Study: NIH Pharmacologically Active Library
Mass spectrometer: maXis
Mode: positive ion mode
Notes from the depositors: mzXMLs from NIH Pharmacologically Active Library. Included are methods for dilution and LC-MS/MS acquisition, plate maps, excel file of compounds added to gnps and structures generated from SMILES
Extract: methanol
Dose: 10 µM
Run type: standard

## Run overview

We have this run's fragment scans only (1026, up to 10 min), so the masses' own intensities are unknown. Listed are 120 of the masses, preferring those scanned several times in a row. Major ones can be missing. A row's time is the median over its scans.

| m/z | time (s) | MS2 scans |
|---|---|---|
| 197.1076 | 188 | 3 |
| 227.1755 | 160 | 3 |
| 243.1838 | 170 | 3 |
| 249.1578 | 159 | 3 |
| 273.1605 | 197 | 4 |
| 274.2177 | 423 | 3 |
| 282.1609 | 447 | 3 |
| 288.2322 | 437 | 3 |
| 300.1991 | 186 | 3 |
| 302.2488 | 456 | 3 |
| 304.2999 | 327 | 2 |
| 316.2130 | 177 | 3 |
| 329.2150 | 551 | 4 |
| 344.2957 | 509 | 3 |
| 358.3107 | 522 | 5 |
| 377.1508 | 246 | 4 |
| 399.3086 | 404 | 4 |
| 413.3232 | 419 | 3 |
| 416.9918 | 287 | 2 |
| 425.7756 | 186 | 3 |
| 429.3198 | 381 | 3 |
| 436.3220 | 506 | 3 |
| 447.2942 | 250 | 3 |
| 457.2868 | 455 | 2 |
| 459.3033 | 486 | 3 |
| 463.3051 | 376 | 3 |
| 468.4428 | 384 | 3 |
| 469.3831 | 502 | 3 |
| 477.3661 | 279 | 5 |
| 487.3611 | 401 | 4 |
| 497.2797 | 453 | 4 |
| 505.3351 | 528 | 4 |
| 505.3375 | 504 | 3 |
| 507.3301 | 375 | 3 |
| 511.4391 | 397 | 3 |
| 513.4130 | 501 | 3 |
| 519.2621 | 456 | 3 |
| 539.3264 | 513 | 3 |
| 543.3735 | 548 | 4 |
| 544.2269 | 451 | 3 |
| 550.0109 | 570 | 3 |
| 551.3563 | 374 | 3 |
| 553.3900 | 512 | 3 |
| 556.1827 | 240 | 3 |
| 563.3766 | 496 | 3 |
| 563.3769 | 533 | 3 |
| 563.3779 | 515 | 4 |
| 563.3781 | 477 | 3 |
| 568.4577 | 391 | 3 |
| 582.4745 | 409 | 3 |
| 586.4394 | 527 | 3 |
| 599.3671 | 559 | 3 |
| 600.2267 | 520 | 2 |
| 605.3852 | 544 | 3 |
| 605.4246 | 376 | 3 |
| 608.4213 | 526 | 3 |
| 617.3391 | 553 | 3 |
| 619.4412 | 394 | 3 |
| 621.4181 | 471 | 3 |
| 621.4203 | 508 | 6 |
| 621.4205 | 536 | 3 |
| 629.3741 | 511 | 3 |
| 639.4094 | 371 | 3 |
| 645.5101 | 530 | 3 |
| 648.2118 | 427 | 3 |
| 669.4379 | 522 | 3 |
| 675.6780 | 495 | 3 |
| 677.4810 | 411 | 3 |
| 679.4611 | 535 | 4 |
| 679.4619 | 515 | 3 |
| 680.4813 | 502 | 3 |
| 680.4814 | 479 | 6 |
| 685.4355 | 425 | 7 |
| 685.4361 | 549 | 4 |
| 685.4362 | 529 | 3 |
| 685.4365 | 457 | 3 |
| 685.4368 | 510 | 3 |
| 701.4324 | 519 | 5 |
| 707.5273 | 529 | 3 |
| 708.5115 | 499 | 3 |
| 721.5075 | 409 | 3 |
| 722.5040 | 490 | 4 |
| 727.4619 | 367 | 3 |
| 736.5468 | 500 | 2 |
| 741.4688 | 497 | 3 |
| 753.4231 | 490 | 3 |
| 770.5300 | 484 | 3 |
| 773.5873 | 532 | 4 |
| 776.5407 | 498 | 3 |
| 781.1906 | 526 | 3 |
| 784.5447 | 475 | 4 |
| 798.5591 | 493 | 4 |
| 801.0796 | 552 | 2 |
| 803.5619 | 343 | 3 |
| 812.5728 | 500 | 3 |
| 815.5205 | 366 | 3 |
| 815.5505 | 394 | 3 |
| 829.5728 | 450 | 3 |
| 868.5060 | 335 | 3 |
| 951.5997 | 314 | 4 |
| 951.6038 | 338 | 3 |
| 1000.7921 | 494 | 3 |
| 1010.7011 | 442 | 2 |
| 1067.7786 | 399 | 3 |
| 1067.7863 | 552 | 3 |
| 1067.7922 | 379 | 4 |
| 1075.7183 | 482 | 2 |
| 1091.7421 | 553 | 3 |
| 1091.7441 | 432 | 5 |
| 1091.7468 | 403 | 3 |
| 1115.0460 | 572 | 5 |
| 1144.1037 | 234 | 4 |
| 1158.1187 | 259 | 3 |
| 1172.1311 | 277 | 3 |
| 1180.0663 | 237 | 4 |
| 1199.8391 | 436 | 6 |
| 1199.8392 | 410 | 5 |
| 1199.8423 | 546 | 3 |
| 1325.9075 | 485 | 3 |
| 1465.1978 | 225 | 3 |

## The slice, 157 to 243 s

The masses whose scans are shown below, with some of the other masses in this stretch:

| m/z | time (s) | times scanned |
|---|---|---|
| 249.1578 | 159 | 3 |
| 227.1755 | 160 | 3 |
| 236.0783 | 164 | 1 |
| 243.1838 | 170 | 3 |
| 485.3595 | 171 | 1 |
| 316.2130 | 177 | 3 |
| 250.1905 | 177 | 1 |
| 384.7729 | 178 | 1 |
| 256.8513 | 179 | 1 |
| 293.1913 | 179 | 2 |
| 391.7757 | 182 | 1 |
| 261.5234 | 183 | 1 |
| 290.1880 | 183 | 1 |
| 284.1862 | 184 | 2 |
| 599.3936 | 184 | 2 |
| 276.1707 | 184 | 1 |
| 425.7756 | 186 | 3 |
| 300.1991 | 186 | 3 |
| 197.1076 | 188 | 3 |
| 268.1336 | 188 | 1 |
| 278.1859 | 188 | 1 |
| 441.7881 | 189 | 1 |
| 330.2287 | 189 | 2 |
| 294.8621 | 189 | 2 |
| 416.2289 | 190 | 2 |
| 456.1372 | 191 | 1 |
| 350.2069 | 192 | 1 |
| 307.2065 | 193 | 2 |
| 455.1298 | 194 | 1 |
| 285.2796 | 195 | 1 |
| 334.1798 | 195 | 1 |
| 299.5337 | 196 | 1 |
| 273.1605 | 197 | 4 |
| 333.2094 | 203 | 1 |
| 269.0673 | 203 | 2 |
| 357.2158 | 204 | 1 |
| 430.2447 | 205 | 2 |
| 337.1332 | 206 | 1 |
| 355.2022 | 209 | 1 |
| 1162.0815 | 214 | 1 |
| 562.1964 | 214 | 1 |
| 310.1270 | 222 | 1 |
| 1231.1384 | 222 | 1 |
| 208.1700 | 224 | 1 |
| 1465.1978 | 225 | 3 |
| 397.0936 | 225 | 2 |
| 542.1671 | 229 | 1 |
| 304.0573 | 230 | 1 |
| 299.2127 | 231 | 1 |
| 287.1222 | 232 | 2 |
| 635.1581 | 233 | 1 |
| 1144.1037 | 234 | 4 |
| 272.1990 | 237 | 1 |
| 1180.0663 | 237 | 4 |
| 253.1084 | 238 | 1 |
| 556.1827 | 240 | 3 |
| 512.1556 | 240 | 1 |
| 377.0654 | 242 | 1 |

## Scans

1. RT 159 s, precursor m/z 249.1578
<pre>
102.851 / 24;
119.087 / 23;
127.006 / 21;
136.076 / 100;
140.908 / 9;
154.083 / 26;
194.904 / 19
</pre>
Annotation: Composition C12H22N2NaO2+; not identified further. A better scan would help confirm this. Confidence 0.98.
Peaks: 136.076 = C8H10NO+; 154.083 = C6H13NNaO2+ loss of C6H9N

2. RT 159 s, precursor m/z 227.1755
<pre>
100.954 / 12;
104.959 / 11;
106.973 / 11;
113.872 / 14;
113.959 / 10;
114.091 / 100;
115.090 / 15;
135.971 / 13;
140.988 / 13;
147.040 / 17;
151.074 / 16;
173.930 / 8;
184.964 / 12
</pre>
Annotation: Composition C12H23N2O2+; not identified further. A better scan would help confirm this. Some main peaks are unassigned, so the spectrum may be mixed.

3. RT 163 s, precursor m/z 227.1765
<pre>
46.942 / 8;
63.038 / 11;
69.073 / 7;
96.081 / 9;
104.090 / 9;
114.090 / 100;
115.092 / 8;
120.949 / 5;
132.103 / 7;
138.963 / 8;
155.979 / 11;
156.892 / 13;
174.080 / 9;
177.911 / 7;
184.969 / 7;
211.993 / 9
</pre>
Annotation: Composition C12H23N2O2+; not identified further. A better scan would help confirm this. Confidence 0.96.
Peaks: 96.081 = C6H10N+ loss of C6H13NO2; 114.090 = C6H12NO+ loss of C6H11NO; 132.103 = C6H14NO2+ loss of C6H9N

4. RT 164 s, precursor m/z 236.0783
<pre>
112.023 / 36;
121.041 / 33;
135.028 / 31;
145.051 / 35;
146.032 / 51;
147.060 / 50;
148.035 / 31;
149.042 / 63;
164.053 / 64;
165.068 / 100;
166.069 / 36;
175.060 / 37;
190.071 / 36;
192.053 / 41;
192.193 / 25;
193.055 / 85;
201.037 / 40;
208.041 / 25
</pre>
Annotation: Best ion formula, uncertain: C9H10N5O3+. Some main peaks are unassigned, so the spectrum may be mixed.

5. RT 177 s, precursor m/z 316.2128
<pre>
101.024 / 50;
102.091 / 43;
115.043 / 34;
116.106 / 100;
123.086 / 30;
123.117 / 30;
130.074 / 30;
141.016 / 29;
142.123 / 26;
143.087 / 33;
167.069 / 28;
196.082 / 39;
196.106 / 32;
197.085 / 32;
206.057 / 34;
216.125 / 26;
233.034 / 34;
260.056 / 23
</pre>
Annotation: Best ion formula, uncertain: C16H30NO5+. Confidence 0.60.
Peaks: 101.024 = C4H5O3+; 102.091 = C5H12NO+; 116.106 = C6H14NO+; 123.117 = C9H15+ loss of C7H15NO5; 141.016 = C6H5O4+; 142.123 = C8H16NO+ loss of C8H14O4; 167.069 = C9H11O3+; 216.125 = C10H18NO4+ loss of C6H12O

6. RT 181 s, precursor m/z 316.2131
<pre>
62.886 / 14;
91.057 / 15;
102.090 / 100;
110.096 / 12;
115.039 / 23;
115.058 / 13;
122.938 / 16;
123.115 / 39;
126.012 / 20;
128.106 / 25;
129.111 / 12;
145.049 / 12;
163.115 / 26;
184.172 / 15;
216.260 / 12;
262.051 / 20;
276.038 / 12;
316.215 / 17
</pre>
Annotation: Best ion formula, uncertain: C16H30NO5+. A better scan would help confirm this. Confidence 0.78.
Chance of each structure: 10% COC(=O)CCC(=O)OCCN1C(C)(C)CC(O)CC1(C)C as [M+H]+; 5% CCC=CC[N+](C)(CCOC)CCOC(=O)CCC(=O)OC as [M]+; 3% COC(=O)CCC(=O)OCCN1C(C)(C)CCC(O)C1(C)C as [M+H]+; 82% something else
Peaks: 102.090 = C5H12NO+; 110.096 = C7H12N+; 115.039 = C5H7O3+; 123.115 = C9H15+ loss of C7H15NO5; 128.106 = C7H14NO+ loss of C9H16O4; 145.049 = C6H9O4+ loss of C10H21NO

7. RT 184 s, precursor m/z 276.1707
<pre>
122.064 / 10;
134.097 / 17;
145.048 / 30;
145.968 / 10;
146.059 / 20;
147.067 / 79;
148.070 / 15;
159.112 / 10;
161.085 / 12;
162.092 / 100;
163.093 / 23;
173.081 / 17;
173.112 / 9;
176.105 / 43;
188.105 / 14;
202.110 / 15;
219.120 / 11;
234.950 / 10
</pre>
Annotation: C15H22N3O2+; most likely C15H21N3O2 as [M+H]+. No structure assigned. Confidence 0.94. Class: Indoles and derivatives.
Chance of each structure for C15H21N3O2 [M+H]+: 13% Physostigmine, CNC(=O)Oc1ccc2c(c1)C1(C)CCN(C)C1N2C; 87% something else
Peaks: 134.097 = C9H12N+ loss of C6H10N2O2; 146.059 = C9H8NO+ loss of C6H14N2O; 159.112 = C7H15N2O2+ loss of C8H7N; 162.092 = C10H12NO+ loss of C5H10N2O; 176.105 = C11H14NO+ loss of C4H8N2O; 188.105 = C12H14NO+ loss of C3H8N2O

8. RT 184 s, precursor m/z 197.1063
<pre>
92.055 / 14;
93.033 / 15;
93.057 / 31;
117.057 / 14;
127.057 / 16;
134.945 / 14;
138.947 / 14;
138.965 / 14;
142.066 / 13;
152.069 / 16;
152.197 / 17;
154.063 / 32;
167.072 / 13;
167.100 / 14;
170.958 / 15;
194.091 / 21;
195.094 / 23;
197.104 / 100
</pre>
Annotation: Best ion formula, uncertain: C13H13N2+. A better scan would help confirm this. Some main peaks are unassigned, so the spectrum may be mixed.

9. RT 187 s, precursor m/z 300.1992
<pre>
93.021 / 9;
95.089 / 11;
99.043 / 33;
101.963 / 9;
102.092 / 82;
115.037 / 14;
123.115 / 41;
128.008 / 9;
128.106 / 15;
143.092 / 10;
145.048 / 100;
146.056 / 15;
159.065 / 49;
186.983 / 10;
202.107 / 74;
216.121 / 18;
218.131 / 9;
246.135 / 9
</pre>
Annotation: Likely magnesium adduct ion: MgC12H31NO4Na+. Confidence 0.56.

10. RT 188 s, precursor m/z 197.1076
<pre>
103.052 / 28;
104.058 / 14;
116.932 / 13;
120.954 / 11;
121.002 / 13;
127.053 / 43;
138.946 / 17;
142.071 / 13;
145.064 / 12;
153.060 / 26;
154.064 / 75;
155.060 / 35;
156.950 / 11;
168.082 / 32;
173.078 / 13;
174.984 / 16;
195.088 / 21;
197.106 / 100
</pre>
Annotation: C13H13N2+; most likely C13H12N2 as [M+H]+. No structure assigned.

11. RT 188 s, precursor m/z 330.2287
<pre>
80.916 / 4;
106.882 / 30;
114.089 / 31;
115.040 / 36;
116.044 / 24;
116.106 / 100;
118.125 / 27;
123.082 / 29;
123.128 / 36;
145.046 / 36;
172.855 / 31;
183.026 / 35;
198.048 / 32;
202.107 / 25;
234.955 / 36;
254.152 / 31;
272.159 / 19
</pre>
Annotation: Composition C17H32NO5+; not identified further. A better scan would help confirm this. Some main peaks are unassigned, so the spectrum may be mixed.

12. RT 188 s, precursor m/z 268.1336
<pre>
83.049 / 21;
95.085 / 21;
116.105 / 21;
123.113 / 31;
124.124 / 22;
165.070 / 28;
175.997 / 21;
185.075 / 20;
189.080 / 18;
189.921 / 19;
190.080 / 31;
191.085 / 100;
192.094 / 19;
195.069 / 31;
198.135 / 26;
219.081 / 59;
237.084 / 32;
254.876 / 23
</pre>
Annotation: Composition C17H18NO2+; not identified further.

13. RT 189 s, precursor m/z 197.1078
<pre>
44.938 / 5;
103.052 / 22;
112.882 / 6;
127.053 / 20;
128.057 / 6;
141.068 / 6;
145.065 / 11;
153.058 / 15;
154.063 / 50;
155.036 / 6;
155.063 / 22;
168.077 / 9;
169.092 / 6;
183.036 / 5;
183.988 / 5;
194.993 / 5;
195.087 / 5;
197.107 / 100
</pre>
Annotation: Best ion formula, uncertain: C13H13N2+. Confidence 0.66.
Chance of each structure for C13H12N2 [M+H]+: 38% 2-naphthalen-2-yl-4,5-dihydro-1H-imidazole, c1ccc2cc(C3=NCCN3)ccc2c1; 4% 2-naphthalen-1-yl-4,5-dihydro-1H-imidazole, c1ccc2c(C3=NCCN3)cccc2c1; 58% something else
Peaks: 103.052 = C8H7+ loss of C5H6N2; 127.053 = C10H7+ loss of C3H6N2; 141.068 = C11H9+ loss of C2H4N2; 154.063 = C11H8N+ loss of C2H5N; 197.107 = precursor

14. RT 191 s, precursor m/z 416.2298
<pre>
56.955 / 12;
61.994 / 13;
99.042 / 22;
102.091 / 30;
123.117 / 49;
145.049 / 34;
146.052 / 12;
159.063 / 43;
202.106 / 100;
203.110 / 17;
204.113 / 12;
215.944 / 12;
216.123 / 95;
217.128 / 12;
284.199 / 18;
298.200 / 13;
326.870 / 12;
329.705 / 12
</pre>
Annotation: C20H34NO8+; most likely C20H33NO8 as [M+H]+. No structure assigned. Confidence 0.92.
Chance of each structure for C20H33NO8 [M+H]+: 17% COC(=O)CCC(=O)OCCN1C(C)(C)CC(OC(=O)CCC(=O)O)CC1(C)C (in silico); 83% something else
Peaks: 99.042 = C5H7O2+; 102.091 = C5H12NO+; 123.117 = C9H15+; 145.049 = C6H9O4+; 159.063 = C7H11O4+; 202.106 = C9H16NO4+; 216.123 = C10H18NO4+; 284.199 = C19H26NO+; 298.200 = C16H28NO4+ loss of C4H6O4

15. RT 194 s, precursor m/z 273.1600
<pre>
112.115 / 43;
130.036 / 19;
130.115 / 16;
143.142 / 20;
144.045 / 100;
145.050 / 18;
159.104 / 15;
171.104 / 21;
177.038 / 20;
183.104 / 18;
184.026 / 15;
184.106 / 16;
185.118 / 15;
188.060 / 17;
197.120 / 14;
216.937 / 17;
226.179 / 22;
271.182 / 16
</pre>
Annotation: Composition C16H21N2O2+; not identified further. A better scan would help confirm this. Some main peaks are unassigned, so the spectrum may be mixed.

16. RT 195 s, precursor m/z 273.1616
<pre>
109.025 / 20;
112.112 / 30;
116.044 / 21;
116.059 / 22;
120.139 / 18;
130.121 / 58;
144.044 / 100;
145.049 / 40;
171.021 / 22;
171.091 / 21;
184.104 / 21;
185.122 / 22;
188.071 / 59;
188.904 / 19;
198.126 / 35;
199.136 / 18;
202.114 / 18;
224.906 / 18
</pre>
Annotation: Tentatively 2-piperidin-1-ylethyl 1H-indole-3-carboxylate, O=C(OCCN1CCCCC1)c1c[nH]c2ccccc12 (C16H20N2O2, [M+H]+).

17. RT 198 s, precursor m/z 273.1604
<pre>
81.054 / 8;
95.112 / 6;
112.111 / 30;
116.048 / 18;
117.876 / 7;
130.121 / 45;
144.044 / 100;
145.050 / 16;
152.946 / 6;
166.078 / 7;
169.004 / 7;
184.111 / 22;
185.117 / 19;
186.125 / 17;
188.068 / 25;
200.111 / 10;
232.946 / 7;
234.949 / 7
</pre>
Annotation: Likely 2-piperidin-1-ylethyl 1H-indole-3-carboxylate, O=C(OCCN1CCCCC1)c1c[nH]c2ccccc12 (C16H20N2O2, [M+H]+). Confidence 0.83.
Chance of each structure for C16H20N2O2 [M+H]+: 83% 2-piperidin-1-ylethyl 1H-indole-3-carboxylate, O=C(OCCN1CCCCC1)c1c[nH]c2ccccc12; 17% something else
Peaks: 112.111 = C7H14N+ loss of C9H7NO2; 116.048 = C8H6N+ loss of C8H15NO2; 130.121 = C7H16NO+ loss of C9H5NO; 144.044 = C9H6NO+ loss of C7H15NO; 184.111 = C13H14N+ loss of C3H7NO2; 188.068 = C11H10NO2+ loss of C5H11N

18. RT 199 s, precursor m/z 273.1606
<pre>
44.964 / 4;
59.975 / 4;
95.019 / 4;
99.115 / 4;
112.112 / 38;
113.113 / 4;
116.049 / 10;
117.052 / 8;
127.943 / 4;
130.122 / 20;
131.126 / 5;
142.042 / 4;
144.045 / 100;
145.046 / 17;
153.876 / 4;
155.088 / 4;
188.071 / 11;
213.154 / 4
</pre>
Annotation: [M+H]+ of C16H20N2O2: 2-piperidin-1-ylethyl 1H-indole-3-carboxylate, O=C(OCCN1CCCCC1)c1c[nH]c2ccccc12. Confidence 1.00. Class: Indoles and derivatives.
Chance of each structure for C16H20N2O2 [M+H]+: 100% 2-piperidin-1-ylethyl 1H-indole-3-carboxylate, O=C(OCCN1CCCCC1)c1c[nH]c2ccccc12; 0% something else
Peaks: 112.112 = C7H14N+ loss of C9H7NO2; 116.049 = C8H6N+ loss of C8H15NO2; 130.122 = C7H16NO+ loss of C9H5NO; 144.045 = C9H6NO+ loss of C7H15NO; 188.071 = C11H10NO2+ loss of C5H11N

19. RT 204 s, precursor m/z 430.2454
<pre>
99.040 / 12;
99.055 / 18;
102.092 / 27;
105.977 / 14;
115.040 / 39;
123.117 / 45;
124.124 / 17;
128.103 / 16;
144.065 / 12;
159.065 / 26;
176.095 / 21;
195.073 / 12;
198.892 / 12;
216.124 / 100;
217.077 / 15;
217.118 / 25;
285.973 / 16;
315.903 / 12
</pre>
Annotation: Likely COC(=O)CCC(=O)OCCN1C(C)(C)CC(OC(=O)CCC(=O)OC)CC1(C)C (C21H35NO8, [M+H]+). A better scan would help confirm this. Confidence 0.72.
Chance of each structure for C21H35NO8 [M+H]+: 72% COC(=O)CCC(=O)OCCN1C(C)(C)CC(OC(=O)CCC(=O)OC)CC1(C)C; 28% something else
Peaks: 102.092 = C5H12NO+; 105.977 = CNO5+; 115.040 = C5H7O3+; 123.117 = C9H15+; 144.065 = C6H10NO3+; 159.065 = C7H11O4+; 216.124 = C10H18NO4+

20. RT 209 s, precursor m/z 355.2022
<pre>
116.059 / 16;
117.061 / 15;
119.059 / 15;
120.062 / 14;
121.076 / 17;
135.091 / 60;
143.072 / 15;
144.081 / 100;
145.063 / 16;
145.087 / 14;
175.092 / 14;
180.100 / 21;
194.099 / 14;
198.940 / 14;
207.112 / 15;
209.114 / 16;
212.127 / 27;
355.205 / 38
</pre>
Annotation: Composition C21H27N2O3+; not identified further. Confidence 0.97.
Peaks: 119.059 = C7H7N2+; 121.076 = C7H9N2+; 135.091 = C8H11N2+; 143.072 = C7H11O3+; 144.081 = C10H10N+; 145.063 = C10H9O+; 180.100 = C10H14NO2+ loss of C11H13NO; 207.112 = C11H15N2O2+ loss of C10H12O; 212.127 = C11H18NO3+ loss of C10H9N; 355.205 = precursor

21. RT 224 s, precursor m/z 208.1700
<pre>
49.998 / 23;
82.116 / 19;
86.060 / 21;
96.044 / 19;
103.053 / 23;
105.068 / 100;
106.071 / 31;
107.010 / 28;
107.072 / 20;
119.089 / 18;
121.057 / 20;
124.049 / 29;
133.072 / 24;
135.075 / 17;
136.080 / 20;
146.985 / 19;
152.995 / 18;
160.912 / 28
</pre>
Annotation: Composition C13H22NO+; not identified further. A better scan would help confirm this. Some main peaks are unassigned, so the spectrum may be mixed.

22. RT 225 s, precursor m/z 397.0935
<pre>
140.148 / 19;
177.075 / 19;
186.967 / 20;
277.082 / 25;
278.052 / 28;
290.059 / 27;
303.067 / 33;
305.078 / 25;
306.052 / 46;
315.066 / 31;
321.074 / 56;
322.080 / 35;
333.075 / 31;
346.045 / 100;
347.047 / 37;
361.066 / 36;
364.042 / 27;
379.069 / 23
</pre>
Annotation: Best ion formula, uncertain: C21H17O8+. Confidence 0.87.
Peaks: 277.082 = C18H13O3+ loss of C3H4O5; 303.067 = C19H11O4+ loss of C2H6O4; 305.078 = C19H13O4+ loss of C2H4O4; 315.066 = C20H11O4+; 321.074 = C19H13O5+ loss of C2H4O3; 333.075 = C20H13O5+ loss of CH2O2 + H2O; 361.066 = C21H13O6+ loss of 2 H2O

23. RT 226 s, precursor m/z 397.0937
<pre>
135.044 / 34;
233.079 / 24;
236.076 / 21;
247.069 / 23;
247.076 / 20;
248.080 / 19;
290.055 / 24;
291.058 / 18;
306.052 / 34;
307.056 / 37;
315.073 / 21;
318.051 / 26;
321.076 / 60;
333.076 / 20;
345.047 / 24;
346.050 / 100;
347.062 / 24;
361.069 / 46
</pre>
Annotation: Best ion formula, uncertain: C21H17O8+. Confidence 0.55.
Peaks: 135.044 = C8H7O2+; 233.079 = C13H13O4+ loss of C8H4O4; 247.076 = C17H11O2+ loss of C4H6O6; 307.056 = C18H11O5+ loss of C3H6O3; 321.076 = C19H13O5+ loss of C2H4O3; 333.076 = C20H13O5+ loss of CH2O2 + H2O; 361.069 = C21H13O6+ loss of 2 H2O

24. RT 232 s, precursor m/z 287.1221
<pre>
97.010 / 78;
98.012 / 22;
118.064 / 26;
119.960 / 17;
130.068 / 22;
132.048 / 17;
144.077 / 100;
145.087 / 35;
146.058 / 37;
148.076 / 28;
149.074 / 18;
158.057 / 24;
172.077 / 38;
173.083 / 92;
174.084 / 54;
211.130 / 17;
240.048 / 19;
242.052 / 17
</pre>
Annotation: Likely 1-[5-(thiophen-2-ylmethoxy)-1H-indol-3-yl]propan-2-amine, CC(N)Cc1c[nH]c2ccc(OCc3cccs3)cc12 (C16H18N2OS, [M+H]+).

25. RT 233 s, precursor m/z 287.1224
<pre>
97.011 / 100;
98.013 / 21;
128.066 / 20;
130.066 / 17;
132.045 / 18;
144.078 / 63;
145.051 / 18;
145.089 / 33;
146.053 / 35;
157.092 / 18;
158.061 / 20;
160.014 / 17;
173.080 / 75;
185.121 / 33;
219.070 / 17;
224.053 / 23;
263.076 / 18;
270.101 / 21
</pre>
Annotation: Likely 1-[5-(thiophen-2-ylmethoxy)-1H-indol-3-yl]propan-2-amine, CC(N)Cc1c[nH]c2ccc(OCc3cccs3)cc12 (C16H18N2OS, [M+H]+). Some main peaks are unassigned, so the spectrum may be mixed.

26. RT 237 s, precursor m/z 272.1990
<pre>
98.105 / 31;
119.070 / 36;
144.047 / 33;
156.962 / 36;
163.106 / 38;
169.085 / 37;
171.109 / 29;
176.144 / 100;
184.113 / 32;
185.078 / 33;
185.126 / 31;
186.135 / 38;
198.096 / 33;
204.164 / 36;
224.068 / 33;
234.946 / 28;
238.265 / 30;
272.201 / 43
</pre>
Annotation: Best ion formula, uncertain: C18H26NO+. A better scan would help confirm this. Some main peaks are unassigned, so the spectrum may be mixed.

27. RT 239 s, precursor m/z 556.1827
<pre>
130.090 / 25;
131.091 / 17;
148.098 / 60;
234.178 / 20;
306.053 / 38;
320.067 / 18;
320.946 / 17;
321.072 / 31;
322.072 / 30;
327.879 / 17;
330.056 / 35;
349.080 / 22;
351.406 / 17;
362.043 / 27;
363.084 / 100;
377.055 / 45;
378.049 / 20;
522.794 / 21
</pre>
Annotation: Best ion formula, uncertain: C28H30NO11+. Confidence 0.58.
Chance of each structure for C28H29NO11 [M+H]+: 38% Baumycin C1, COc1cccc2c1C(=O)c1c(O)c3c(c(O)c1C2=O)CC(O)(C(C)=O)CC3OC1CC(NC=O)C(O)C(C)O1; 62% something else
Peaks: 148.098 = C6H14NO3+; 321.072 = C19H13O5+; 322.072 = C18H12NO5+; 363.084 = C21H15O6+ loss of C7H15NO5; 378.049 = C16H12NO10+ loss of C12H18O

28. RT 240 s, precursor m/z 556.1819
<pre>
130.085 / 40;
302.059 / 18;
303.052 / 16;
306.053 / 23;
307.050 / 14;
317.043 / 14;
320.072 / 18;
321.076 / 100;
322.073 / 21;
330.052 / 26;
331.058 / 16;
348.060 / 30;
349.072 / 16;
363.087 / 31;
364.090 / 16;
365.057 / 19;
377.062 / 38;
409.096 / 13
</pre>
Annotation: C28H30NO11+; most likely C28H29NO11 as [M+H]+. No structure assigned. Confidence 0.75.
Chance of each structure for C28H29NO11 [M+H]+: 38% Baumycin C1, COc1cccc2c1C(=O)c1c(O)c3c(c(O)c1C2=O)CC(O)(C(C)=O)CC3OC1CC(NC=O)C(O)C(C)O1; 4% COc1cccc2c1C(=O)c1c(O)c3c(c(O)c1C2=O)CC1(CC3OC2CC(N)C(O)C(C)O2)OCC(O)C1=O; 58% something else
Peaks: 130.085 = C6H12NO2+; 321.076 = C19H13O5+; 331.058 = C20H11O5+; 364.090 = C13H18NO11+ loss of C15H12; 377.062 = C21H13O7+ loss of C7H17NO4

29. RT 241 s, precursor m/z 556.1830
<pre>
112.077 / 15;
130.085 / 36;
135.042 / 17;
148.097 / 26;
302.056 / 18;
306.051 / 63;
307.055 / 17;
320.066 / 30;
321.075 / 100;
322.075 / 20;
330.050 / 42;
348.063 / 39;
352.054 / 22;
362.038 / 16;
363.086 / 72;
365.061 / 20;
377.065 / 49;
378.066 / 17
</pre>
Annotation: C28H30NO11+; most likely C28H29NO11 as [M+H]+. No structure assigned. A better scan would help confirm this. Confidence 0.70.
Chance of each structure for C28H29NO11 [M+H]+: 24% Baumycin C1, COc1cccc2c1C(=O)c1c(O)c3c(c(O)c1C2=O)CC(O)(C(C)=O)CC3OC1CC(NC=O)C(O)C(C)O1; 76% something else
Peaks: 112.077 = C6H10NO+; 130.085 = C6H12NO2+; 135.042 = C8H7O2+; 148.097 = C6H14NO3+; 321.075 = C19H13O5+; 322.075 = C11H16NO10+; 363.086 = C21H15O6+ loss of C7H15NO5; 365.061 = C20H13O7+ loss of C8H17NO4; 377.065 = C21H13O7+ loss of C7H17NO4

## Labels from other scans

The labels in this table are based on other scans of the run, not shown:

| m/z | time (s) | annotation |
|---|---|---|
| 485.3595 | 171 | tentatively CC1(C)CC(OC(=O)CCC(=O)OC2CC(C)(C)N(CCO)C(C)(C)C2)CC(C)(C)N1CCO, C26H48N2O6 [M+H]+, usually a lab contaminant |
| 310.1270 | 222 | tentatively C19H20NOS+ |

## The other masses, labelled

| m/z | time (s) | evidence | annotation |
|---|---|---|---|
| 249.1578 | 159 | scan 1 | probably C12H22N2NaO2+ |
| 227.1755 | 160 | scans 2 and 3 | probably C12H23N2O2+ (the spectrum may be mixed) |
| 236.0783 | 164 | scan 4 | tentatively C9H10N5O3+ (the spectrum may be mixed) |
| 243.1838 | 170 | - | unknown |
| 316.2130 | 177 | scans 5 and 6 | tentatively C16H30NO5+ |
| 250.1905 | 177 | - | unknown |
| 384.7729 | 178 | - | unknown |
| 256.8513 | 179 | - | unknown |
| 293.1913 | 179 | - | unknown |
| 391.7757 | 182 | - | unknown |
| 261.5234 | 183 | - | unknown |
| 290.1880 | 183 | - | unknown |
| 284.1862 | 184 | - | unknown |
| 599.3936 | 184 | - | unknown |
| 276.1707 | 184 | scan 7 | probably C15H21N3O2 [M+H]+ |
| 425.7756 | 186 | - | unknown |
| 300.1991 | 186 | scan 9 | probably a magnesium adduct ion |
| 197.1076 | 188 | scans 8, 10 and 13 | probably C13H12N2 [M+H]+ |
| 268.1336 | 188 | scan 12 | probably C17H18NO2+ |
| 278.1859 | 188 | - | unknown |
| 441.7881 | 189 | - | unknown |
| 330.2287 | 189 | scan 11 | probably C17H32NO5+ (the spectrum may be mixed) |
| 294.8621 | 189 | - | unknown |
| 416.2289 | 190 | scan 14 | probably C20H33NO8 [M+H]+ |
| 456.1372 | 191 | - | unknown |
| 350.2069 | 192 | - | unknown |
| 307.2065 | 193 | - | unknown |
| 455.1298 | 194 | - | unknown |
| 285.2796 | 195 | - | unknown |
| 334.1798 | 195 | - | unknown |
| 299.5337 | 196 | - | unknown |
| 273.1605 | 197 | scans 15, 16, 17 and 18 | likely 2-piperidin-1-ylethyl 1H-indole-3-carboxylate, C16H20N2O2 [M+H]+ |
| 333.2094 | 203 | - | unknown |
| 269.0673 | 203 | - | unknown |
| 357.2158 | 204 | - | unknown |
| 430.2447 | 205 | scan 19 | likely COC(=O)CCC(=O)OCCN1C(C)(C)CC(OC(=O)CCC(=O)OC)CC1(C)C, C21H35NO8 [M+H]+, usually a lab contaminant |
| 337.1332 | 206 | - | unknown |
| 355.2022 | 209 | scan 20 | C21H27N2O3+ |
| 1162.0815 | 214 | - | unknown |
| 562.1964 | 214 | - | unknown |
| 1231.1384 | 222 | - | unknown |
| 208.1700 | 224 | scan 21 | probably C13H22NO+ (the spectrum may be mixed) |
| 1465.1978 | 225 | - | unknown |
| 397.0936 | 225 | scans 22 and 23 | tentatively C21H17O8+ |
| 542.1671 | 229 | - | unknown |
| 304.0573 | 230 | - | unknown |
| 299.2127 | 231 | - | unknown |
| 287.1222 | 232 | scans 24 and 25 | likely 1-[5-(thiophen-2-ylmethoxy)-1H-indol-3-yl]propan-2-amine, C16H18N2OS [M+H]+ |
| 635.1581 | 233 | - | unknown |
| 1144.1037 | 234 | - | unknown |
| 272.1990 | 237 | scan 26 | tentatively C18H26NO+ (the spectrum may be mixed) |
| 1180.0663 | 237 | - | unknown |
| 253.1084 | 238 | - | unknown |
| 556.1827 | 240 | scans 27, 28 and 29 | probably C28H29NO11 [M+H]+ |
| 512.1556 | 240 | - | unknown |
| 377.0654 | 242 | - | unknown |